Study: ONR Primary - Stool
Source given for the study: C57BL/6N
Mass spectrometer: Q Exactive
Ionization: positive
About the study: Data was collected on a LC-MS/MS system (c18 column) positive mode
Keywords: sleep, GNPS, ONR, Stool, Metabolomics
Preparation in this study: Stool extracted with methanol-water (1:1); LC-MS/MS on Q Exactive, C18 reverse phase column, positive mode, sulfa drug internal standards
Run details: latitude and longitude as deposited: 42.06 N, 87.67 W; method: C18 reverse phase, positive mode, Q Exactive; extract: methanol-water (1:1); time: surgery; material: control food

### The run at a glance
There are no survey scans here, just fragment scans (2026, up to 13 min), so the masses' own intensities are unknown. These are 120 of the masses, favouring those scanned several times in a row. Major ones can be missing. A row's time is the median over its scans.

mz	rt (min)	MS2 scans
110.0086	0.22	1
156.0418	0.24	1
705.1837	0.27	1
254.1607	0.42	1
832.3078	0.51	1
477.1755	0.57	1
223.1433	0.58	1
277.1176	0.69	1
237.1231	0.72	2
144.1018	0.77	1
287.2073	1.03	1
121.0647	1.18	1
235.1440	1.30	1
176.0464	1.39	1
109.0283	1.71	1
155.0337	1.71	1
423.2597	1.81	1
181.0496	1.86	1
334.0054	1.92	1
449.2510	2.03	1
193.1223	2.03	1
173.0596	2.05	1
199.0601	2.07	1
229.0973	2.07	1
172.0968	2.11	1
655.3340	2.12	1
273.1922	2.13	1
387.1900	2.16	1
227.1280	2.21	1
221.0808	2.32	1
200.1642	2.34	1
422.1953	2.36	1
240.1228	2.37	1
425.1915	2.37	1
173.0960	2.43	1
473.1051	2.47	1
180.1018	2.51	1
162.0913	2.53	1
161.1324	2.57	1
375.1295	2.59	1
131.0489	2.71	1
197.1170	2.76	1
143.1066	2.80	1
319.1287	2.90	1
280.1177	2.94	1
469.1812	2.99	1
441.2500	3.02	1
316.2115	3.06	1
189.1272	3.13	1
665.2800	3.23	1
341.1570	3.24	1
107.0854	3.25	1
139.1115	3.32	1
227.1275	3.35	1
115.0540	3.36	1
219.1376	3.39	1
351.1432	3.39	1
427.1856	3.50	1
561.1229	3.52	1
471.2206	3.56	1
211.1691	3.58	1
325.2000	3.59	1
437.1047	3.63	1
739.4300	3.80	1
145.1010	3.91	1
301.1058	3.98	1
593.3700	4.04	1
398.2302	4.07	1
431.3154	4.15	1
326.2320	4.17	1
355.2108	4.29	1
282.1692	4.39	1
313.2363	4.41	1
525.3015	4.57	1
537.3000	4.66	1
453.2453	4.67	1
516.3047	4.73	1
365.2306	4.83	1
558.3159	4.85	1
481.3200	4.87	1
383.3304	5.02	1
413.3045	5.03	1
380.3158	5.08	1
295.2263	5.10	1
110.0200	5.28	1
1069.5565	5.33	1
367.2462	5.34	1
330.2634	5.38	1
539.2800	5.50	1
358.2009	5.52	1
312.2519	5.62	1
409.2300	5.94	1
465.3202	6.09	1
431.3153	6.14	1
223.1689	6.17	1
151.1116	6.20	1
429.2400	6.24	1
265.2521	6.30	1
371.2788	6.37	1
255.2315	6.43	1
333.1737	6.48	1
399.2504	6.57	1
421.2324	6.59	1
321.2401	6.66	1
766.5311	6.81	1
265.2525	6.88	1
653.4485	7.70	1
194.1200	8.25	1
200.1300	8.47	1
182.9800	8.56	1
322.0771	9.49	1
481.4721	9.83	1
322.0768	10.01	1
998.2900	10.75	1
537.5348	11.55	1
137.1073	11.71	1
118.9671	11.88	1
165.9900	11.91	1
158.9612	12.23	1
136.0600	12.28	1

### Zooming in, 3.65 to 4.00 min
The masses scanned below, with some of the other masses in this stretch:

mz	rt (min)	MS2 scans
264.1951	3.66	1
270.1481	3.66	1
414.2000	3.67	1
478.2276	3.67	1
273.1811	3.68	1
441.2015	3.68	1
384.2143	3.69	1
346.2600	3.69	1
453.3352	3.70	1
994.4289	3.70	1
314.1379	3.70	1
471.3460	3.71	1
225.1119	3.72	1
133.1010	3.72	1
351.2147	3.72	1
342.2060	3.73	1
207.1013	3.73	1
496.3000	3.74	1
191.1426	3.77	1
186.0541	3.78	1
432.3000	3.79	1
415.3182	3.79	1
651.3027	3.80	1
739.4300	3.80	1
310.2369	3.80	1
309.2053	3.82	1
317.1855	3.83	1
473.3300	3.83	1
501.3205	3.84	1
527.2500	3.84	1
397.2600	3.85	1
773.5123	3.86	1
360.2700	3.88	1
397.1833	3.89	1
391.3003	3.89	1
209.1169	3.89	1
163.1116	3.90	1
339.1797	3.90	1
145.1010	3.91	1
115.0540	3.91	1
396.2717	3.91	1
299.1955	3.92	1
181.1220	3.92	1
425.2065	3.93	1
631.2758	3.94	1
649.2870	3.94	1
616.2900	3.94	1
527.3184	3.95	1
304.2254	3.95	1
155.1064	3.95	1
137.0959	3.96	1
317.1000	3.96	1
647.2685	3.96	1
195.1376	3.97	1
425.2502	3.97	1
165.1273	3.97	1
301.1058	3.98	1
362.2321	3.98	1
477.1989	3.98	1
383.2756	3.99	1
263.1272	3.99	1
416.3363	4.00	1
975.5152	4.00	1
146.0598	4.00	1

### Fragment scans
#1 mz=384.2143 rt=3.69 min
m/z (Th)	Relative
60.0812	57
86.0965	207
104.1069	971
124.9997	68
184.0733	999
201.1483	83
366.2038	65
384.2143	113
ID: Tentatively the lipid LPC 8:0 (C16H34NO7P, [M+H]+). Estimated probability 0.62.
Fragment ions: 384.2143 C16H35NO7P+ (precursor); 366.2038 C16H33NO6P+ (loss of H2O); 201.1483 C11H21O3+ (loss of C5H14NO4P); 184.0733 C5H15NO4P+; 124.9997 C2H6O4P+; 104.1069 C5H14NO+; 86.0965 C5H12N+; 60.0812 C3H10N+

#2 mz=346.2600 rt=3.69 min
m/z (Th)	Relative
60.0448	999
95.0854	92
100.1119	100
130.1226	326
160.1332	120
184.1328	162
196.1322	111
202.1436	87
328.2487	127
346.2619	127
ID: Mass differences fit H2O to 328.2487. Low-mass fragments fit 160.1332 C8H18NO2+, 130.1226 C7H16NO+, 100.1119 C6H14N+, 95.0854 C7H11+, 60.0448 C2H6NO+. No confident formula. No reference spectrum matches.

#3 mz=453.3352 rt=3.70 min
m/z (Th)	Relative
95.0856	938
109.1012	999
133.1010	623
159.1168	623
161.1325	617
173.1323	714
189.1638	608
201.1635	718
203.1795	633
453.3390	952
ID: Low-mass fragments fit 173.1323 C13H17+, 161.1325 C12H17+, 159.1168 C12H15+, 133.1010 C10H13+, 109.1012 C8H13+, 95.0856 C7H11+. No confident formula. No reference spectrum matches.

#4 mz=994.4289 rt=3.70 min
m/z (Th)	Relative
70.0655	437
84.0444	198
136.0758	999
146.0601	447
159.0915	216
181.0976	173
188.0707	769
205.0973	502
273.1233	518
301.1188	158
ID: Low-mass fragments fit 159.0915 C10H11N2+, 136.0758 C8H10NO+, 84.0444 C4H6NO+, 70.0655 C4H8N+. Possible markers: 159.0915 (tryptophan immonium), 136.0758 (tyrosine immonium), 84.0444 (glutamate or glutamine fragment). No confident formula. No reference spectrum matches.

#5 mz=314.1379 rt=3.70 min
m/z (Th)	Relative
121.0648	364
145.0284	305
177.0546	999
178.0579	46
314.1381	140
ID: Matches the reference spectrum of feruloyltyramine. Formula C18H19NO4, ion [M+H]+, structure COc1cc(C=CC(=O)NCCc2ccc(O)cc2)ccc1O. Compound class: Phenols.
Fragment ions: 314.1381 C18H20NO4+ (precursor); 177.0546 C10H9O3+ feruloyl acylium; 145.0284 C9H5O2+ (loss of C9H15NO2); 121.0648 C8H9O+ (loss of C10H11NO3)

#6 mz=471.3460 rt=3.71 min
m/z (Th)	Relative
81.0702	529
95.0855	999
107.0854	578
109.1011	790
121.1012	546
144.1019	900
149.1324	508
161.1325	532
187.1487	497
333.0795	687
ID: Low-mass fragments fit 161.1325 C12H17+, 149.1324 C11H17+, 144.1019 C7H14NO2+, 121.1012 C9H13+, 109.1011 C8H13+, 107.0854 C8H11+, 95.0855 C7H11+, 81.0702 C6H9+. No confident formula. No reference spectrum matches.

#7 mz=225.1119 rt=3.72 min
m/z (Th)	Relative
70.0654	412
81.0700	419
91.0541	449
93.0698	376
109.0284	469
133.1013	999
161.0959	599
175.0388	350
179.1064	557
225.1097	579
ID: Mass differences fit CH2O2 to 179.1064, CH2O2 + H2O to 161.0959, C5H8O4 to 93.0698. Low-mass fragments fit 133.1013 C10H13+, 109.0284 C6H5O2+, 93.0698 C7H9+, 91.0541 C7H7+, 81.0700 C6H9+, 70.0654 C4H8N+. Possible markers: 91.0541 (benzyl or tropylium), 70.0654 (proline immonium). No confident formula. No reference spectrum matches.

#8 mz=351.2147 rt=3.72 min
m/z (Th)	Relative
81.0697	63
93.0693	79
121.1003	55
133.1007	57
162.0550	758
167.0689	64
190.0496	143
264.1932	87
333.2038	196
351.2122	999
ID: Mass differences fit H2O to 333.2038. Low-mass fragments fit 133.1007 C10H13+, 93.0693 C7H9+, 81.0697 C6H9+. No confident formula. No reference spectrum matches.

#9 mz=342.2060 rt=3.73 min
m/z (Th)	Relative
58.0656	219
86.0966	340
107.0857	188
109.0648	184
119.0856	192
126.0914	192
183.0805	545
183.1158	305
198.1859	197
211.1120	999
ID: Composition C21H28NO3+; not identified further. Estimated probability 0.96.
Fragment ions: 211.1120 C15H15O+ (loss of C6H13NO2); 183.1158 C14H15+ (loss of C7H13NO3); 183.0805 C13H11O+ (loss of C8H17NO2); 119.0856 C9H11+; 109.0648 C7H9O+; 107.0857 C8H11+

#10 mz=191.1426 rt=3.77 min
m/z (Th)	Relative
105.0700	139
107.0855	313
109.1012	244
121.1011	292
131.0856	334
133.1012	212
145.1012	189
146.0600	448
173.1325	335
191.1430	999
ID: Composition C13H19O+; not identified further. Estimated probability 1.00.
Fragment ions: 191.1430 C13H19O+ (precursor); 173.1325 C13H17+ (loss of H2O); 145.1012 C11H13+ (loss of C2H6O); 133.1012 C10H13+ (loss of C3H6O); 131.0856 C10H11+ (loss of C3H8O); 121.1011 C9H13+ (loss of C4H6O); 109.1012 C8H13+ (loss of C5H6O); 107.0855 C8H11+ (loss of C5H8O); 105.0700 C8H9+ (loss of C5H10O)

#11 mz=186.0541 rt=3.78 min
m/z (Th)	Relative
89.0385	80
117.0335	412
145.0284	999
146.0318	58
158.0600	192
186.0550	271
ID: Composition C11H8NO2+; not identified further. Estimated probability 1.00.
Fragment ions: 186.0550 C11H8NO2+ (precursor); 158.0600 C10H8NO+ (loss of CO); 145.0284 C9H5O2+ (loss of C2H3N); 117.0335 C8H5O+ (loss of C3H3NO); 89.0385 C7H5+ (loss of C4H3NO2)

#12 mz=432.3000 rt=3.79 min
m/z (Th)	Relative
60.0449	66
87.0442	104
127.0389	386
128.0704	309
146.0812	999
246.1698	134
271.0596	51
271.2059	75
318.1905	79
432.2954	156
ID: Low-mass fragments fit 146.0812 C6H12NO3+, 128.0704 C6H10NO2+, 127.0389 C6H7O3+, 87.0442 C4H7O2+, 60.0449 C2H6NO+. No confident formula. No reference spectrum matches.

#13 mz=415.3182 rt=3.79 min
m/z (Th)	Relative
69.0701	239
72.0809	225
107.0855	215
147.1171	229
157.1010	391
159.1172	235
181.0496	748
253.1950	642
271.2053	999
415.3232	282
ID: Low-mass fragments fit 159.1172 C12H15+, 157.1010 C12H13+, 147.1171 C11H15+, 107.0855 C8H11+, 72.0809 C4H10N+, 69.0701 C5H9+. No confident formula. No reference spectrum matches.

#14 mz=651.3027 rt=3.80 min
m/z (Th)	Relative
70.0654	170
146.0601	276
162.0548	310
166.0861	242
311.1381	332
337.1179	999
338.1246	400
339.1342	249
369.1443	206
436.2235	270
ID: Low-mass fragments fit 70.0654 C4H8N+. Possible markers: 70.0654 (proline immonium). No confident formula. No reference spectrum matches.

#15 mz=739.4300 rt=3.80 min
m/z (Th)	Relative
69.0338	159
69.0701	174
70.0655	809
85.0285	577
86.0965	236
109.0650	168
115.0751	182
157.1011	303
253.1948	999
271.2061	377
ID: Low-mass fragments fit 157.1011 C12H13+, 115.0751 C6H11O2+, 109.0650 C7H9O+, 86.0965 C5H12N+, 85.0285 C4H5O2+, 70.0655 C4H8N+, 69.0701 C5H9+, 69.0338 C4H5O+. Possible markers: 86.0965 (leucine or isoleucine immonium), 70.0655 (proline immonium). Candidate ion formulas, none certain: C45H59N2O7+ 0.12. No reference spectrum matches.

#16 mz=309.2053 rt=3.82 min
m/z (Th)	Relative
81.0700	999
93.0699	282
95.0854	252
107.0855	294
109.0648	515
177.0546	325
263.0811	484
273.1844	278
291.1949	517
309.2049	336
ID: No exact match. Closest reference: FA 18:3;O2 ([M+H-H2O]+ 293.2111), shifted by +15.9949 (+O). 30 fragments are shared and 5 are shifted. That gives C18H29O4+. Treat the relationship as a lead only.
Fragment ions: 309.2049 C18H29O4+ (precursor); 291.1949 C18H27O3+ (loss of H2O); 109.0648 C7H9O+; 107.0855 C8H11+; 95.0854 C7H11+; 93.0699 C7H9+; 81.0700 C6H9+

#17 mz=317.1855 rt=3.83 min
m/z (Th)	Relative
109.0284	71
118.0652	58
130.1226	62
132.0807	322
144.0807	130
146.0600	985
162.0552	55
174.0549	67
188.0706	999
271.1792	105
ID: Ion C18H25N2O3+, likely [M+H]+ of C18H24N2O3; structure open. Estimated probability 0.98.
Fragment ions: 271.1792 C17H23N2O+ (loss of CH2O2); 188.0706 C11H10NO2+ (loss of C7H15NO); 174.0549 C10H8NO2+ (loss of C8H17NO); 162.0552 C9H8NO2+ (loss of C9H17NO); 146.0600 C9H8NO+ (loss of C9H17NO2); 144.0807 C10H10N+ (loss of C8H15NO3); 132.0807 C9H10N+ (loss of C9H15NO3); 130.1226 C7H16NO+ (loss of C11H9NO2); 118.0652 C8H8N+ (loss of C10H17NO3); 109.0284 C6H5O2+

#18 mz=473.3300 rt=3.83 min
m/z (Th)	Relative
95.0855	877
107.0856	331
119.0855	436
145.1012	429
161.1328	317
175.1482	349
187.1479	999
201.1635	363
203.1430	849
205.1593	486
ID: Low-mass fragments fit 161.1328 C12H17+, 145.1012 C11H13+, 119.0855 C9H11+, 107.0856 C8H11+, 95.0855 C7H11+. No confident formula. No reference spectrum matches.

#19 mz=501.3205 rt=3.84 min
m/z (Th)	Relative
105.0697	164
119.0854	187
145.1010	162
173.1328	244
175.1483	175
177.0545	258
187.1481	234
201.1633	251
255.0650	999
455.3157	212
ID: Composition C30H45O6+; not identified further. Estimated probability 1.00.
Fragment ions: 455.3157 C29H43O4+ (loss of CH2O2); 255.0650 C15H11O4+; 201.1633 C15H21+; 187.1481 C14H19+; 177.0545 C10H9O3+; 175.1483 C13H19+; 173.1328 C13H17+; 145.1010 C11H13+; 119.0854 C9H11+; 105.0697 C8H9+

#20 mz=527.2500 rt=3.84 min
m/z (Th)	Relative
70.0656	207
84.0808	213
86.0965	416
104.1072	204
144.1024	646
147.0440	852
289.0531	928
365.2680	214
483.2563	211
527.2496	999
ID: Low-mass fragments fit 144.1024 C7H14NO2+, 104.1072 C5H14NO+, 86.0965 C5H12N+, 84.0808 C5H10N+, 70.0656 C4H8N+. Possible markers: 104.1072 (choline), 84.0808 (lysine or pipecolate immonium), 70.0656 (proline immonium). No confident formula. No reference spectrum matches.

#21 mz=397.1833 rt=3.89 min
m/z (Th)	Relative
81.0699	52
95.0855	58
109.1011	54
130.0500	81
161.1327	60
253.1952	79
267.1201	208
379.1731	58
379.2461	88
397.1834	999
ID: Mass differences fit H2O to 379.1731. Low-mass fragments fit 161.1327 C12H17+, 130.0500 C5H8NO3+, 109.1011 C8H13+, 95.0855 C7H11+, 81.0699 C6H9+. No confident formula. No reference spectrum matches.

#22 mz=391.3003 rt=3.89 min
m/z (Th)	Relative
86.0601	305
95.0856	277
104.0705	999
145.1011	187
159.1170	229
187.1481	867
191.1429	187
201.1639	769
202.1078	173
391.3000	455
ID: Low-mass fragments fit 159.1170 C12H15+, 145.1011 C11H13+, 104.0705 C4H10NO2+, 95.0856 C7H11+, 86.0601 C4H8NO+. No confident formula. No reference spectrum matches.

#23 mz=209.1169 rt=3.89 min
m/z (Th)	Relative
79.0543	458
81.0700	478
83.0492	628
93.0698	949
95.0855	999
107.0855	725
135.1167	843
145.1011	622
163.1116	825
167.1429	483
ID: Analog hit: Dihydroactinidiolide | CC1(C)CCCC2(C)OC(=O)C=C12 | [M+H]+ | delta +27.9949 | +CO. 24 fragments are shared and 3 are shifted. That gives C12H16O3 ([M+H]+). The scaffold is a hypothesis.
Fragment ions: 163.1116 C11H15O+ (loss of CH2O2); 145.1011 C11H13+ (loss of CH2O2 + H2O); 135.1167 C10H15+ (loss of C2H2O3); 107.0855 C8H11+ (loss of C4H6O3); 95.0855 C7H11+ (loss of C5H6O3); 93.0698 C7H9+ (loss of C5H8O3); 83.0492 C5H7O+ (loss of C7H10O2); 81.0700 C6H9+ (loss of C6H8O3); 79.0543 C6H7+ (loss of C6H10O3)

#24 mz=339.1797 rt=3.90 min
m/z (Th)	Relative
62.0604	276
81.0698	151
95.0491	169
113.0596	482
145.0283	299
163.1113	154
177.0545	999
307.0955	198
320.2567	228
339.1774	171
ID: Low-mass fragments fit 163.1113 C11H15O+, 113.0596 C6H9O2+, 95.0491 C6H7O+, 81.0698 C6H9+, 62.0604 C2H8NO+. No confident formula. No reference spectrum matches.

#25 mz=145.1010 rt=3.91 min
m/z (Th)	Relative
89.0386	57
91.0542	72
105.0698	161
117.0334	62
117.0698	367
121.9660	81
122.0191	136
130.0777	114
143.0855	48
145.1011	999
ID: Composition C11H13+; not identified further. Estimated probability 1.00.
Chance of each structure for C11H14O [M+H-H2O]+: 4-methyl-1,2,3,4-tetrahydronaphthalen-1-ol, CC1CCC(O)c2ccccc21: 0.04; 1-methyl-3,4-dihydro-2H-naphthalen-1-ol, CC1(O)CCCc2ccccc21: 0.04; 2,2-dimethyl-1,3-dihydroinden-1-ol, CC1(C)Cc2ccccc2C1O: 0.03; none of these: 0.89
Fragment ions: 145.1011 C11H13+ (precursor); 130.0777 C10H10+•; 117.0698 C9H9+ (loss of C2H4); 105.0698 C8H9+ (loss of C3H4); 91.0542 C7H7+ (loss of C4H6); 89.0386 C7H5+ (loss of C4H8)

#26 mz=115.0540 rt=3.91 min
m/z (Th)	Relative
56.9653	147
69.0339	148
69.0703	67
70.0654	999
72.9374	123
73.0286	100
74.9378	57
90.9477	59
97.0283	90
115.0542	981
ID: No confident formula. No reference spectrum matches.

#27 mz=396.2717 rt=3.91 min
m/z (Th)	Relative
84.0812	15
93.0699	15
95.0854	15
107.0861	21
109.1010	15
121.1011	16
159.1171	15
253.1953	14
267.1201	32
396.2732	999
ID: Ion formula probably C22H38NO5+. Estimated probability 0.75.
Fragment ions: 396.2732 C22H38NO5+ (precursor); 253.1953 C19H25+; 159.1171 C12H15+; 121.1011 C9H13+; 109.1010 C8H13+; 107.0861 C8H11+; 95.0854 C7H11+; 93.0699 C7H9+; 84.0812 C5H10N+

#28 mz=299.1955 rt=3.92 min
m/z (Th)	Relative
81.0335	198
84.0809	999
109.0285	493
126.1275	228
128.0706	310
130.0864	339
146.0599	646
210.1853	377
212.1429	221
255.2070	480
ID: Mass differences fit CO2 to 255.2070. Low-mass fragments fit 130.0864 C6H12NO2+, 128.0706 C6H10NO2+, 126.1275 C8H16N+, 109.0285 C6H5O2+, 84.0809 C5H10N+, 81.0335 C5H5O+. Possible markers: 84.0809 (lysine or pipecolate immonium). Candidate ion formulas, none certain: C15H27N2O4+ 0.49. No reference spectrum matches.

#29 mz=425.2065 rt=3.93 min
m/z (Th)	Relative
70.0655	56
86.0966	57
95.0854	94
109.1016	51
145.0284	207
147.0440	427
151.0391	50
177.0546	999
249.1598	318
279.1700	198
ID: Ion C24H29N2O5+, likely [M+H]+ of C24H28N2O5; structure open. Estimated probability 0.99. Likely class: Cinnamic acids and derivatives.
Chance of each structure for C24H28N2O5 [M+H]+: COc1cc(C=CC(=O)NCCCCCNC(=O)C=Cc2ccc(O)cc2)ccc1O (in silico): 0.12; COc1cc(C=CC(=O)N(CCCCCN)C(=O)C=Cc2ccc(O)cc2)ccc1O (in silico): 0.04; none of these: 0.84
Fragment ions: 279.1700 C15H23N2O3+ (loss of C9H6O2); 249.1598 C14H21N2O2+ (loss of C10H8O3); 177.0546 C10H9O3+; 151.0391 C8H7O3+; 147.0440 C9H7O2+; 145.0284 C9H5O2+; 109.1016 C8H13+; 95.0854 C7H11+; 86.0966 C5H12N+; 70.0655 C4H8N+

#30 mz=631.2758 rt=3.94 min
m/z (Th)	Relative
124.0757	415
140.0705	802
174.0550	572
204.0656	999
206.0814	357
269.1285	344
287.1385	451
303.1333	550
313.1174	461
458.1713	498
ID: [M+H]+ of C34H38N4O8; a weak lead is C=CC1=C(C)C(=Cc2[nH]c(C3c4[nH]c(CC5NC(=O)C(C)=C5CCO)c(C)c4C(=O)C3C(=O)OC)c(CCC(=O)O)c2C)NC1=O or something close to it. Estimated probability 0.51. Likely class: Tetrapyrroles and derivatives.
Chance of each structure for C34H38N4O8 [M+H]+: C=CC1=C(C)C(=Cc2[nH]c(C3c4[nH]c(CC5NC(=O)C(C)=C5CCO)c(C)c4C(=O)C3C(=O)OC)c(CCC(=O)O)c2C)NC1=O: 0.33; C=CC1=C(C)C(c2[nH]c(C3c4[nH]c(Cc5[nH]c(C=O)c(C)c5CCO)c(C)c4C(=O)C3C(=O)OC)c(CCC(=O)O)c2C)NC1=O: 0.03; none of these: 0.64
Fragment ions: 458.1713 C26H24N3O5+ (loss of C8H15NO3); 313.1174 C17H17N2O4+; 303.1333 C16H19N2O4+; 287.1385 C16H19N2O3+; 269.1285 C16H17N2O2+; 206.0814 C11H12NO3+; 204.0656 C11H10NO3+; 174.0550 C10H8NO2+; 140.0705 C7H10NO2+; 124.0757 C7H10NO+

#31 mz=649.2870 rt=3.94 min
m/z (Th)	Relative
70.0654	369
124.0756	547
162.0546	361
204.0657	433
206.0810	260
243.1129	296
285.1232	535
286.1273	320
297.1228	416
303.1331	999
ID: Ion formula probably C34H41N4O9+. This ion alone may not settle the call. Estimated probability 0.82.
Fragment ions: 303.1331 C16H19N2O4+; 297.1228 C17H17N2O3+; 286.1273 C13H20NO6+; 285.1232 C16H17N2O3+; 243.1129 C14H15N2O2+; 206.0810 C11H12NO3+; 204.0657 C11H10NO3+; 162.0546 C9H8NO2+; 124.0756 C7H10NO+; 70.0654 C4H8N+

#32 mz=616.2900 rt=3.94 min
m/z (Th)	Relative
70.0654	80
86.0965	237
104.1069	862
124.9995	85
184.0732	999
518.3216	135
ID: Low-mass fragments fit 104.1069 C5H14NO+, 86.0965 C5H12N+, 70.0654 C4H8N+. Possible markers: 104.1069 (choline). No confident formula. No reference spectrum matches.

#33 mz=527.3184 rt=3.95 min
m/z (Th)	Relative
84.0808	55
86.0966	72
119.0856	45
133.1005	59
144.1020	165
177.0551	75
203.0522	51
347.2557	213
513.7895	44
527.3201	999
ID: Mass differences fit C6H12O6 to 347.2557. Low-mass fragments fit 144.1020 C7H14NO2+, 133.1005 C10H13+, 119.0856 C9H11+, 86.0966 C5H12N+, 84.0808 C5H10N+. Possible markers: 86.0966 (leucine or isoleucine immonium), 84.0808 (lysine or pipecolate immonium). No confident formula. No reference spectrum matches.

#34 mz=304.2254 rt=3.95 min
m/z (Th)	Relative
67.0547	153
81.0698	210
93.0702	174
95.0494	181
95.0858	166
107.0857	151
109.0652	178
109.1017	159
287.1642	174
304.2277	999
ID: Ion formula probably C19H30NO2+. This ion alone may not settle the call. Estimated probability 0.85.
Fragment ions: 304.2277 C19H30NO2+ (precursor); 109.1017 C8H13+ (loss of C11H17NO2); 109.0652 C7H9O+ (loss of C12H21NO); 107.0857 C8H11+ (loss of C11H19NO2); 95.0858 C7H11+; 95.0494 C6H7O+; 93.0702 C7H9+; 81.0698 C6H9+; 67.0547 C5H7+

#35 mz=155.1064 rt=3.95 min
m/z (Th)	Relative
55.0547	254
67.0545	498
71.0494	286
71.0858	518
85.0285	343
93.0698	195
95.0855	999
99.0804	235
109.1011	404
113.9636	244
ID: Composition C9H15O2+; not identified further. Estimated probability 1.00.
Chance of each structure: 5-pentyl-3H-furan-2-one, CCCCCC1=CCC(=O)O1 as [M+H]+: 0.10; 4-oxononanoic acid, CCCCCC(=O)CCC(=O)O as [M+H-H2O]+: 0.06; none of these: 0.84
Fragment ions: 109.1011 C8H13+ (loss of CH2O2); 99.0804 C6H11O+ (loss of C3H4O); 95.0855 C7H11+ (loss of C2H4O2); 93.0698 C7H9+ (loss of C2H6O2); 85.0285 C4H5O2+ (loss of C5H10); 71.0858 C5H11+ (loss of C4H4O2); 71.0494 C4H7O+ (loss of C5H8O); 67.0545 C5H7+ (loss of C4H8O2); 55.0547 C4H7+ (loss of C5H8O2)

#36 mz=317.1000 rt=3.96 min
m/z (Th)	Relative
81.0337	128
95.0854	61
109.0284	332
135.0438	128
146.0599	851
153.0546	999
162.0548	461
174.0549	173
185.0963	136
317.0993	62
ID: Low-mass fragments fit 153.0546 C8H9O3+, 109.0284 C6H5O2+, 95.0854 C7H11+, 81.0337 C5H5O+. No confident formula. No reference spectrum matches.

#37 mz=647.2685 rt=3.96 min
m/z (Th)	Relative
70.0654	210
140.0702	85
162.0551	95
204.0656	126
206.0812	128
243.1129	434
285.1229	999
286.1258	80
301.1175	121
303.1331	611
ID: Low-mass fragments fit 140.0702 C7H10NO2+, 70.0654 C4H8N+. Possible markers: 70.0654 (proline immonium). No confident formula. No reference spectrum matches.

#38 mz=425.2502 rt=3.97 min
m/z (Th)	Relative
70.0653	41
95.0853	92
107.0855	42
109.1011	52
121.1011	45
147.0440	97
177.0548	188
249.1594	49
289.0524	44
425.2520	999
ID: Low-mass fragments fit 121.1011 C9H13+, 109.1011 C8H13+, 107.0855 C8H11+, 95.0853 C7H11+, 70.0653 C4H8N+. Possible markers: 70.0653 (proline immonium). No confident formula. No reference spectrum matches.

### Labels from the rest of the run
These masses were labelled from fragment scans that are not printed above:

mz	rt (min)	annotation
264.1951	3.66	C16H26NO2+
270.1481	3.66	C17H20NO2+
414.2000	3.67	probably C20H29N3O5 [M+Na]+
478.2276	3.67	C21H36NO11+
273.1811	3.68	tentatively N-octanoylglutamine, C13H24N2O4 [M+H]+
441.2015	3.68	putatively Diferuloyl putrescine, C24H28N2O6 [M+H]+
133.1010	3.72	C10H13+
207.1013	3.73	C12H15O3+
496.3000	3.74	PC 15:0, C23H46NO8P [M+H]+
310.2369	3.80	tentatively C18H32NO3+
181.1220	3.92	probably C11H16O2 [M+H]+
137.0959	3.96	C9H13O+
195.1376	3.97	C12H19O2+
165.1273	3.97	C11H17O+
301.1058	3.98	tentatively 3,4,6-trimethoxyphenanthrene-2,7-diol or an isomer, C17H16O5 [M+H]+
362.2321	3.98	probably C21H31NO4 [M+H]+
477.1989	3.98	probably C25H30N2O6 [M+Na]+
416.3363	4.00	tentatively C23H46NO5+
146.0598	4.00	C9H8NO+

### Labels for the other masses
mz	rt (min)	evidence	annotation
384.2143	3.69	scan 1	tentatively LPC 8:0, C16H34NO7P [M+H]+
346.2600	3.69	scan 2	unknown
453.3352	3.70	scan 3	unknown
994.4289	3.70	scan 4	unknown
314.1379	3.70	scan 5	putatively feruloyltyramine, C18H19NO4 [M+H]+
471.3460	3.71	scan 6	unknown
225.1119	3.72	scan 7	unknown
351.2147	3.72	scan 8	unknown
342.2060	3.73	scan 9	C21H28NO3+
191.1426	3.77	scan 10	C13H19O+
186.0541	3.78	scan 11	C11H8NO2+
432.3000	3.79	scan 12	unknown
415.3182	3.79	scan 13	unknown
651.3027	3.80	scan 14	unknown
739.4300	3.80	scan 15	unknown
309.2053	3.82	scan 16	C18H29O4+
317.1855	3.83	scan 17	probably C18H24N2O3 [M+H]+
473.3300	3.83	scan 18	unknown
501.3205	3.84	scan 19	C30H45O6+
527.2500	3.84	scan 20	unknown
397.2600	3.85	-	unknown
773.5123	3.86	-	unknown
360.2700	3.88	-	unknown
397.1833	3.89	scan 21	unknown
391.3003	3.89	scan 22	unknown
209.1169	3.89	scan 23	probably C12H16O3 [M+H]+
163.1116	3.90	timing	probably [M+H-H2O]+ of the molecule that gives 181.1220 (C11H16O2)
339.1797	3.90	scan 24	unknown
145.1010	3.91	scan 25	C11H13+
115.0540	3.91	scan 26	unknown
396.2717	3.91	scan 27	tentatively C22H38NO5+
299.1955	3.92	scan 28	unknown
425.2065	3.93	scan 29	probably C24H28N2O5 [M+H]+
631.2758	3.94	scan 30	tentatively C=CC1=C(C)C(=Cc2[nH]c(C3c4[nH]c(CC5NC(=O)C(C)=C5CCO)c(C)c4C(=O)C3C(=O)OC)c(CCC(=O)O)c2C)NC1=O or an isomer, C34H38N4O8 [M+H]+
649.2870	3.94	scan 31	tentatively C34H41N4O9+
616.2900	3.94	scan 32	unknown
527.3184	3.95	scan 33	unknown
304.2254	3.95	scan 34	tentatively C19H30NO2+
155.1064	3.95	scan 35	C9H15O2+
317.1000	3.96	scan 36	unknown
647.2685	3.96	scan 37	unknown
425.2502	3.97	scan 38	unknown
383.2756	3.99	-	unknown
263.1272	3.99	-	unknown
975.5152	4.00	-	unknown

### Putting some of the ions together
- At 3.92 min, 2 masses probably come from one molecule, C11H16O2: 181.1220 [M+H]+ and 163.1116 [M+H-H2O]+.